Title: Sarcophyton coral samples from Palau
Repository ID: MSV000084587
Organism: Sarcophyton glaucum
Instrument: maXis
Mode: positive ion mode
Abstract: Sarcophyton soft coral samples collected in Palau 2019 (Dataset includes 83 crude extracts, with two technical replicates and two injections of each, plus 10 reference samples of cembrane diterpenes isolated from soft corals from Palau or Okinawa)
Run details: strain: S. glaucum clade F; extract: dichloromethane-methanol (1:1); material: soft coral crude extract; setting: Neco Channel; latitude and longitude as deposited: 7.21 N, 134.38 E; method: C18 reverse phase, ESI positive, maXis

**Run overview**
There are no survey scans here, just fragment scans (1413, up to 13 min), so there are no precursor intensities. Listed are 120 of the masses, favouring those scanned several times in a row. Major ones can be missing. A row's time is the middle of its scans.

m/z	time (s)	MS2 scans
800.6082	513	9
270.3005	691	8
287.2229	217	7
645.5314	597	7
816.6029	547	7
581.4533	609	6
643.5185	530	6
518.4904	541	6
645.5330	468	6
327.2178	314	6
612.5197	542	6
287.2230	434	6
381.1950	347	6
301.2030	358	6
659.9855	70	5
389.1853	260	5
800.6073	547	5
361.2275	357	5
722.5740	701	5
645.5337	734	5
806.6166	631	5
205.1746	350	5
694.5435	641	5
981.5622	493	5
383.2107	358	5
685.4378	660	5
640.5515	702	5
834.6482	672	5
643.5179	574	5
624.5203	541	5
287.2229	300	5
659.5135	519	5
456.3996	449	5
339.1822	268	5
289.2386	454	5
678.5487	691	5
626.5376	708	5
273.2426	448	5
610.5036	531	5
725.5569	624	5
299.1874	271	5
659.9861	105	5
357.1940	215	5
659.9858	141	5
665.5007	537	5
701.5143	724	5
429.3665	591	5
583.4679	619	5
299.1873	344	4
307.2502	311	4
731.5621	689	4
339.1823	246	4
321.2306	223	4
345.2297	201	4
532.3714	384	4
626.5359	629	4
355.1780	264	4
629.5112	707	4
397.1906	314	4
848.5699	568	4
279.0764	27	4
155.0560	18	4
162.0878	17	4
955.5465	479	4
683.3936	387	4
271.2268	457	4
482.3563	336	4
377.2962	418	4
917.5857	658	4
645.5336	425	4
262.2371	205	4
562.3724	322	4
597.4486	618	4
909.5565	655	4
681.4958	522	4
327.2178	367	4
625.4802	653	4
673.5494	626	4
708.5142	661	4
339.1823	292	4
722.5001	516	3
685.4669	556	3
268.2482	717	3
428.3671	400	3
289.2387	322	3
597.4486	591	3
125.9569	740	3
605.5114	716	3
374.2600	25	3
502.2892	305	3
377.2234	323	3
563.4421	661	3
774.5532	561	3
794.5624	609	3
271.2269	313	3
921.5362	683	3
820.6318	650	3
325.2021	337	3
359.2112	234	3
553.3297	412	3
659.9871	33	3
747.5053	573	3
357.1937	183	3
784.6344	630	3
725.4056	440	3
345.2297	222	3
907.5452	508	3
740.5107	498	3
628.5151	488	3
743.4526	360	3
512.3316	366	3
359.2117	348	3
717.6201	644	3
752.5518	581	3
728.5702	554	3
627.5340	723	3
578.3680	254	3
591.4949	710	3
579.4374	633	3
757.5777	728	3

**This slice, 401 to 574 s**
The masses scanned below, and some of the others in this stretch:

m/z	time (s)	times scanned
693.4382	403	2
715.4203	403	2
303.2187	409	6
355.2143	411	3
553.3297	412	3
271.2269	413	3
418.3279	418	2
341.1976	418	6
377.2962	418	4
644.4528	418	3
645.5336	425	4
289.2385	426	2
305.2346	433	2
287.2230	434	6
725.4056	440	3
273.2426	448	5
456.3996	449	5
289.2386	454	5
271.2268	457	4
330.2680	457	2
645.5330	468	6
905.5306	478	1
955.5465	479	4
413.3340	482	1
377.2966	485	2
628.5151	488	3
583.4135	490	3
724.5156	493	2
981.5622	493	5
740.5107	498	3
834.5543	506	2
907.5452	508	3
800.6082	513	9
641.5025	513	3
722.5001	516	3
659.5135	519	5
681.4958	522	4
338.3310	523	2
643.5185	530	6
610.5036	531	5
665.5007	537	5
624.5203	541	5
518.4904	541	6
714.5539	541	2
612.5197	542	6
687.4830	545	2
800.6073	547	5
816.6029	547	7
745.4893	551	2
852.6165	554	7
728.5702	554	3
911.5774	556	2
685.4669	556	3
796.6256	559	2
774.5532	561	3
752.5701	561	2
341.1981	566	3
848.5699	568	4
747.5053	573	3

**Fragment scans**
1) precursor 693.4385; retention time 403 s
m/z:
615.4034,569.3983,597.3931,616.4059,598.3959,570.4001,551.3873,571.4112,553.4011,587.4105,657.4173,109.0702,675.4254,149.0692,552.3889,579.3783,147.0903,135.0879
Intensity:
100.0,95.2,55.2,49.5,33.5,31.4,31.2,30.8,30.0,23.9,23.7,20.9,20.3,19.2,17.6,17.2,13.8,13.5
Mass differences fit H2O to 675.4254, 2 H2O to 657.4173. Ion formula probably C42H61O8+.

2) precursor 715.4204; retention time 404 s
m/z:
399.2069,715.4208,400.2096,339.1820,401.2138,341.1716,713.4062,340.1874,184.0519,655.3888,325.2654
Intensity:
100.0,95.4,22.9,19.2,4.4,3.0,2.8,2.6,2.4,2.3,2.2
Ion formula probably C42H60NaO8+. This ion alone may not settle the call.

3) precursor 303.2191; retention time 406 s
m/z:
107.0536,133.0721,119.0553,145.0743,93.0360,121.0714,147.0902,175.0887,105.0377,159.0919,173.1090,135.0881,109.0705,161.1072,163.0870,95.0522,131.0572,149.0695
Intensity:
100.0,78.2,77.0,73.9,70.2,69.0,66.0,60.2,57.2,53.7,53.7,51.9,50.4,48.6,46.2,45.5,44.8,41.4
Low-mass fragments fit 161.1072 C10H13N2+, 159.0919 C10H11N2+. Often a marker: 159.0919 (tryptophan immonium); isomers are possible. No confident formula. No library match.

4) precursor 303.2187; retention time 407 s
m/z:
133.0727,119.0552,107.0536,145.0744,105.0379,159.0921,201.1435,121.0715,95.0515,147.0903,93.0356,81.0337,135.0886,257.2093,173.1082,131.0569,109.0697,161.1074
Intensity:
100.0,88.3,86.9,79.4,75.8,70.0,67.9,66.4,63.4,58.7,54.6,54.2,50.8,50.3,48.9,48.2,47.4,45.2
Low-mass fragments fit 161.1074 C10H13N2+, 159.0921 C10H11N2+, 81.0337 C5H5O+. Often a marker: 159.0921 (tryptophan immonium); isomers are possible. No confident formula. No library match.

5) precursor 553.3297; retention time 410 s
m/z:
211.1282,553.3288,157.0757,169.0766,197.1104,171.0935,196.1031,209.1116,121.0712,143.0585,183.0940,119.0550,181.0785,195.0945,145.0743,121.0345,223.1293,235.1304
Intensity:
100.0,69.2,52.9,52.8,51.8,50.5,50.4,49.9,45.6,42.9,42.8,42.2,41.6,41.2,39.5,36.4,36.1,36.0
Low-mass fragments fit 169.0766 C11H9N2+, 157.0757 C10H9N2+. No confident formula. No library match.

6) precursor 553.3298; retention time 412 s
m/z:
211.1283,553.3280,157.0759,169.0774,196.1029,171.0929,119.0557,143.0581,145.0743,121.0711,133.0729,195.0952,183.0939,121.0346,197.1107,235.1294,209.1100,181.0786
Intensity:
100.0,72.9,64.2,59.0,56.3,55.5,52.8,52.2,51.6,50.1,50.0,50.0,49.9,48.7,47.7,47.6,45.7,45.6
Low-mass fragments fit 157.0759 C10H9N2+. No confident formula. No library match.

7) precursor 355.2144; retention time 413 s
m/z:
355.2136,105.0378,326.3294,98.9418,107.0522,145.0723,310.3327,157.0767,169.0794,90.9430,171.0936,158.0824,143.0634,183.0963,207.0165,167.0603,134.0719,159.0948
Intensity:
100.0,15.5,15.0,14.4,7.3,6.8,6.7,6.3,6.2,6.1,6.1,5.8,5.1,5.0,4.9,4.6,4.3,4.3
No confident formula. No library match.

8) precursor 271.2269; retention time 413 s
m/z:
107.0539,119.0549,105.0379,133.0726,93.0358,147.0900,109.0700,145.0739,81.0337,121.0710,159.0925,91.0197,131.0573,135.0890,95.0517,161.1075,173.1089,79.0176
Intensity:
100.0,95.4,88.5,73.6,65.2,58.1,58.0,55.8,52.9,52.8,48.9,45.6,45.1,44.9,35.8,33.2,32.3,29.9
No confident formula. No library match.

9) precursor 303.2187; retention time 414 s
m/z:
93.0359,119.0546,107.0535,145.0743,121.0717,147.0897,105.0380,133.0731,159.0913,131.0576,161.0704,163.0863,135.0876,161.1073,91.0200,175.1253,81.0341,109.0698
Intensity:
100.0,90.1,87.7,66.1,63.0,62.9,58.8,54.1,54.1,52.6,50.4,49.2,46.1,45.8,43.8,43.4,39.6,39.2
Low-mass fragments fit 161.1073 C10H13N2+, 159.0913 C10H11N2+. Often a marker: 159.0913 (tryptophan immonium); isomers are possible. No confident formula. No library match.

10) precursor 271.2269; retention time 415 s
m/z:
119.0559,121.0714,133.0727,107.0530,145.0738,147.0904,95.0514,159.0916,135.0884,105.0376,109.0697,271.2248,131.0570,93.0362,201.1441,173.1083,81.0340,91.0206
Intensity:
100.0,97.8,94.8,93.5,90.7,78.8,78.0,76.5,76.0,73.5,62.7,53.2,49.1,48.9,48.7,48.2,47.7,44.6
No confident formula. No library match.

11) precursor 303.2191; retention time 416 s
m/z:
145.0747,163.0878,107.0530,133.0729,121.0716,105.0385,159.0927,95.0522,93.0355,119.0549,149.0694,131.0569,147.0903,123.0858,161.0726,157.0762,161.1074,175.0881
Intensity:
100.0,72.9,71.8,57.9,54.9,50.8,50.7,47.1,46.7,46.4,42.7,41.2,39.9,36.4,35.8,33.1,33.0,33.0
Low-mass fragments fit 161.1074 C10H13N2+, 157.0762 C10H9N2+. No confident formula. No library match.

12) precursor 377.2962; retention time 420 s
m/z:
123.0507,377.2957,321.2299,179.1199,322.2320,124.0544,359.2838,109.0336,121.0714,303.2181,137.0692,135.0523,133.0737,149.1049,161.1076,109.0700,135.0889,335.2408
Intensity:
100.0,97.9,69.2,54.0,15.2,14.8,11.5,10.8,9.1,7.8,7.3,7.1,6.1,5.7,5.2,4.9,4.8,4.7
Mass differences fit H2O to 359.2838. Low-mass fragments fit 161.1076 C10H13N2+. No confident formula. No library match.

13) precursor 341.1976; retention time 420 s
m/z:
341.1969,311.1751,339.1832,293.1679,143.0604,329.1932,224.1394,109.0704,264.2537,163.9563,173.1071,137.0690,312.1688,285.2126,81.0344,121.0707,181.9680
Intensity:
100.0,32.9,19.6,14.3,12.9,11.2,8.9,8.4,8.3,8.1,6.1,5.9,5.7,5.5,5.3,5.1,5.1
Low-mass fragments fit 173.1071 C11H13N2+, 143.0604 C9H7N2+. No confident formula. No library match.

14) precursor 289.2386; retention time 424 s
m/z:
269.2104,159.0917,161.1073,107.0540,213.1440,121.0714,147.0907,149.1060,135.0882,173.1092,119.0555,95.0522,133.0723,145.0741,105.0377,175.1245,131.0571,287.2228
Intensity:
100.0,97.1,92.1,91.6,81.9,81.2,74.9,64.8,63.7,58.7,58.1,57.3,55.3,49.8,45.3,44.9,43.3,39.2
Low-mass fragments fit 161.1073 C10H13N2+, 159.0917 C10H11N2+. Often a marker: 159.0917 (tryptophan immonium); isomers are possible. No confident formula. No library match.

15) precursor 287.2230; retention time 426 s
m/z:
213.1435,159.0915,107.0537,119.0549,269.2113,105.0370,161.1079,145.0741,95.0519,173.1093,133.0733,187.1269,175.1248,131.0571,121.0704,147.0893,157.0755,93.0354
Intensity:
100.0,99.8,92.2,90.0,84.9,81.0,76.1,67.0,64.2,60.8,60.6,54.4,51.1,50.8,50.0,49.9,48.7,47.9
Mass differences fit H2O to 269.2113. Low-mass fragments fit 161.1079 C10H13N2+, 159.0915 C10H11N2+, 157.0755 C10H9N2+. Often a marker: 159.0915 (tryptophan immonium); isomers are possible. No confident formula. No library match.

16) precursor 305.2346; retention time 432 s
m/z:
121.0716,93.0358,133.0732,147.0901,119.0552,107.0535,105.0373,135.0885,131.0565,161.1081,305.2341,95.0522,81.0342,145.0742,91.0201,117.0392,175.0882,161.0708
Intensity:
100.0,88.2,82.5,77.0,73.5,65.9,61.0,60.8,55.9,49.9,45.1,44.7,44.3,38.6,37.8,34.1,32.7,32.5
No confident formula. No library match.

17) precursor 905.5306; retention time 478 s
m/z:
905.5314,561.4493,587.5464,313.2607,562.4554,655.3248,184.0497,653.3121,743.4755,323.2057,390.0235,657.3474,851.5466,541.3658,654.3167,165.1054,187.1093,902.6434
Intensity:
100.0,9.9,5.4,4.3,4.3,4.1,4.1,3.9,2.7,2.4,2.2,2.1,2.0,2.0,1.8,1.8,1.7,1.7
Mass differences fit C6H10O5 to 743.4755. No confident formula. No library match.

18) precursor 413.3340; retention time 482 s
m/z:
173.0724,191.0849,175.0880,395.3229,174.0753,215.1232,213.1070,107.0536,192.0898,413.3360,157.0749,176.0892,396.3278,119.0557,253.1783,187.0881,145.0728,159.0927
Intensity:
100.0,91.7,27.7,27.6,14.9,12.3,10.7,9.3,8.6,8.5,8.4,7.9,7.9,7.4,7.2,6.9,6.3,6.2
Mass differences fit H2O to 395.3229. No confident formula. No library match.

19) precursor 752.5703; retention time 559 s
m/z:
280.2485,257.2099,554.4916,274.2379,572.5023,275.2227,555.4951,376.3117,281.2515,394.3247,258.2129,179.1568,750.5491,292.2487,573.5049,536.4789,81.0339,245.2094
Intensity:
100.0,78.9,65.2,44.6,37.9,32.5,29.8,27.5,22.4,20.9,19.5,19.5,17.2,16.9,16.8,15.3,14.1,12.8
Ion formula probably C43H78NO9+. This ion alone may not settle the call.

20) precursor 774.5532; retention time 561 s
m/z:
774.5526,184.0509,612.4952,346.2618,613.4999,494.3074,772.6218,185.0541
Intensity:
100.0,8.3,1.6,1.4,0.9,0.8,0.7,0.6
Ion formula probably C43H77NNaO9+. This scan alone may not settle the call.

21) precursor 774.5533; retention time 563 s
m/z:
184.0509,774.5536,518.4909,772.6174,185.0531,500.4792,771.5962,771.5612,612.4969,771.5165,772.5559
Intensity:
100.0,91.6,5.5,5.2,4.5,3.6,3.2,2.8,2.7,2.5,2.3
Likely the lipid HexCer 37:4;O3 (C43H77NO9, [M+Na]+). This scan alone may not settle the call.

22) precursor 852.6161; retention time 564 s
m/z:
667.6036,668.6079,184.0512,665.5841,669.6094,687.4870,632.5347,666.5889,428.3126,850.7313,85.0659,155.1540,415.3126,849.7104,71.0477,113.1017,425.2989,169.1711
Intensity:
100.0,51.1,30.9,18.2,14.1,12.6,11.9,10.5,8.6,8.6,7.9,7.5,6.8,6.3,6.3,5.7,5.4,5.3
Ion formula probably C48H87NO9P+.

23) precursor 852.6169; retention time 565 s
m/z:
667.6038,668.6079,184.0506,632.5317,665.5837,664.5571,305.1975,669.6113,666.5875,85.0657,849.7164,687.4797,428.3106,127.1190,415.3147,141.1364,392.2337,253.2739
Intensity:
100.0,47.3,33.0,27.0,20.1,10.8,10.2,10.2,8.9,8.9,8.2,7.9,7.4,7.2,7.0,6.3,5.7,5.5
Ion formula probably C48H87NO9P+.

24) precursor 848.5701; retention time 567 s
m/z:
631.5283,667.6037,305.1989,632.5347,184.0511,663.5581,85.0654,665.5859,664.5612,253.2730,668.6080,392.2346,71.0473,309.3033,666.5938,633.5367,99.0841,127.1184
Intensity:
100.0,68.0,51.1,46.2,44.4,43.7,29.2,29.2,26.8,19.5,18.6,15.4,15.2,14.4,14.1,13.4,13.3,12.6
Low-mass fragments fit 85.0654 C5H9O+. No confident formula. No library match.

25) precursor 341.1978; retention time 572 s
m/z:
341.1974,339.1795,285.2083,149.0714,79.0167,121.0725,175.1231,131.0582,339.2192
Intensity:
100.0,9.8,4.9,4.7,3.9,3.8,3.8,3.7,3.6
Ion formula probably C19H25N4O2+.
Ranked candidates for C19H24N4O2 [M+H]+:
CC(Nc1ccccn1)C(=O)N1CCN(Cc2ccc(O)cc2)CC1 (in silico) 0.12
none of these 0.88

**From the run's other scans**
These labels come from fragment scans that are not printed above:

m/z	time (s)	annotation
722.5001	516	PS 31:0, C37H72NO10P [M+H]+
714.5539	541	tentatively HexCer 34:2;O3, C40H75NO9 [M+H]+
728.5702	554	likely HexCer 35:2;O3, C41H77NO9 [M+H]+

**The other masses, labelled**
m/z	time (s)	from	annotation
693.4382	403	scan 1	tentatively C42H61O8+
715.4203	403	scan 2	tentatively C42H60NaO8+
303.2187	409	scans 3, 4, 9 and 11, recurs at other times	unlabelled (perhaps background, or a peak's tail)
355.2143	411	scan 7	unlabelled
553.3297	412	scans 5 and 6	unlabelled
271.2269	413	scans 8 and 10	unlabelled
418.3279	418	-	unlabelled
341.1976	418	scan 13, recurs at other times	unlabelled (perhaps background, or a peak's tail)
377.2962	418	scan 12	unlabelled
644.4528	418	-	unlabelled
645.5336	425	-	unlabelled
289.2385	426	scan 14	unlabelled
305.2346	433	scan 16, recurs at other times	unlabelled (perhaps background, or a peak's tail)
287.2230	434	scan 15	unlabelled
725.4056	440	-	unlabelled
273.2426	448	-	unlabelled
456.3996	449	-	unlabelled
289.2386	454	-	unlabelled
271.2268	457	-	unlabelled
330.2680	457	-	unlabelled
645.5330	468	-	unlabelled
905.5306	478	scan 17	unlabelled
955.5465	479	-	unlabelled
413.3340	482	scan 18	unlabelled
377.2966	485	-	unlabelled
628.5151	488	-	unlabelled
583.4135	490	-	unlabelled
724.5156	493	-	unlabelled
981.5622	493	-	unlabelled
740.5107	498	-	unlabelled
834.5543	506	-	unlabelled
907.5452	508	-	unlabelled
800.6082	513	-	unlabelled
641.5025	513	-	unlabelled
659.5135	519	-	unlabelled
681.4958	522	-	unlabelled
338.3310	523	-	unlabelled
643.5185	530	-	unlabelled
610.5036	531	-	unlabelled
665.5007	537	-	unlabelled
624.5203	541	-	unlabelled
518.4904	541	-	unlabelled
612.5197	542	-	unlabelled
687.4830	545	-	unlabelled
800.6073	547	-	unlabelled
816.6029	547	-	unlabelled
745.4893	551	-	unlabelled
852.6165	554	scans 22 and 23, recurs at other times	tentatively C48H87NO9P+ (perhaps background, or a peak's tail)
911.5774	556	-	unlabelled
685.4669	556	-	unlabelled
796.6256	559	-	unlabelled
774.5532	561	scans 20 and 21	likely HexCer 37:4;O3, C43H77NO9 [M+Na]+
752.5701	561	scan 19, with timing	probably [M+H]+ of the molecule that gives 774.5532 (likely HexCer 37:4;O3)
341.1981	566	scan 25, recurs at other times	tentatively C19H25N4O2+ (perhaps background, or a peak's tail)
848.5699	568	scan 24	unlabelled
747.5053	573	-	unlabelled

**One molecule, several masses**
- At 561 s, 2 masses probably come from one molecule, likely HexCer 37:4;O3 (C43H77NO9): 774.5532 [M+Na]+ and 752.5701 [M+H]+.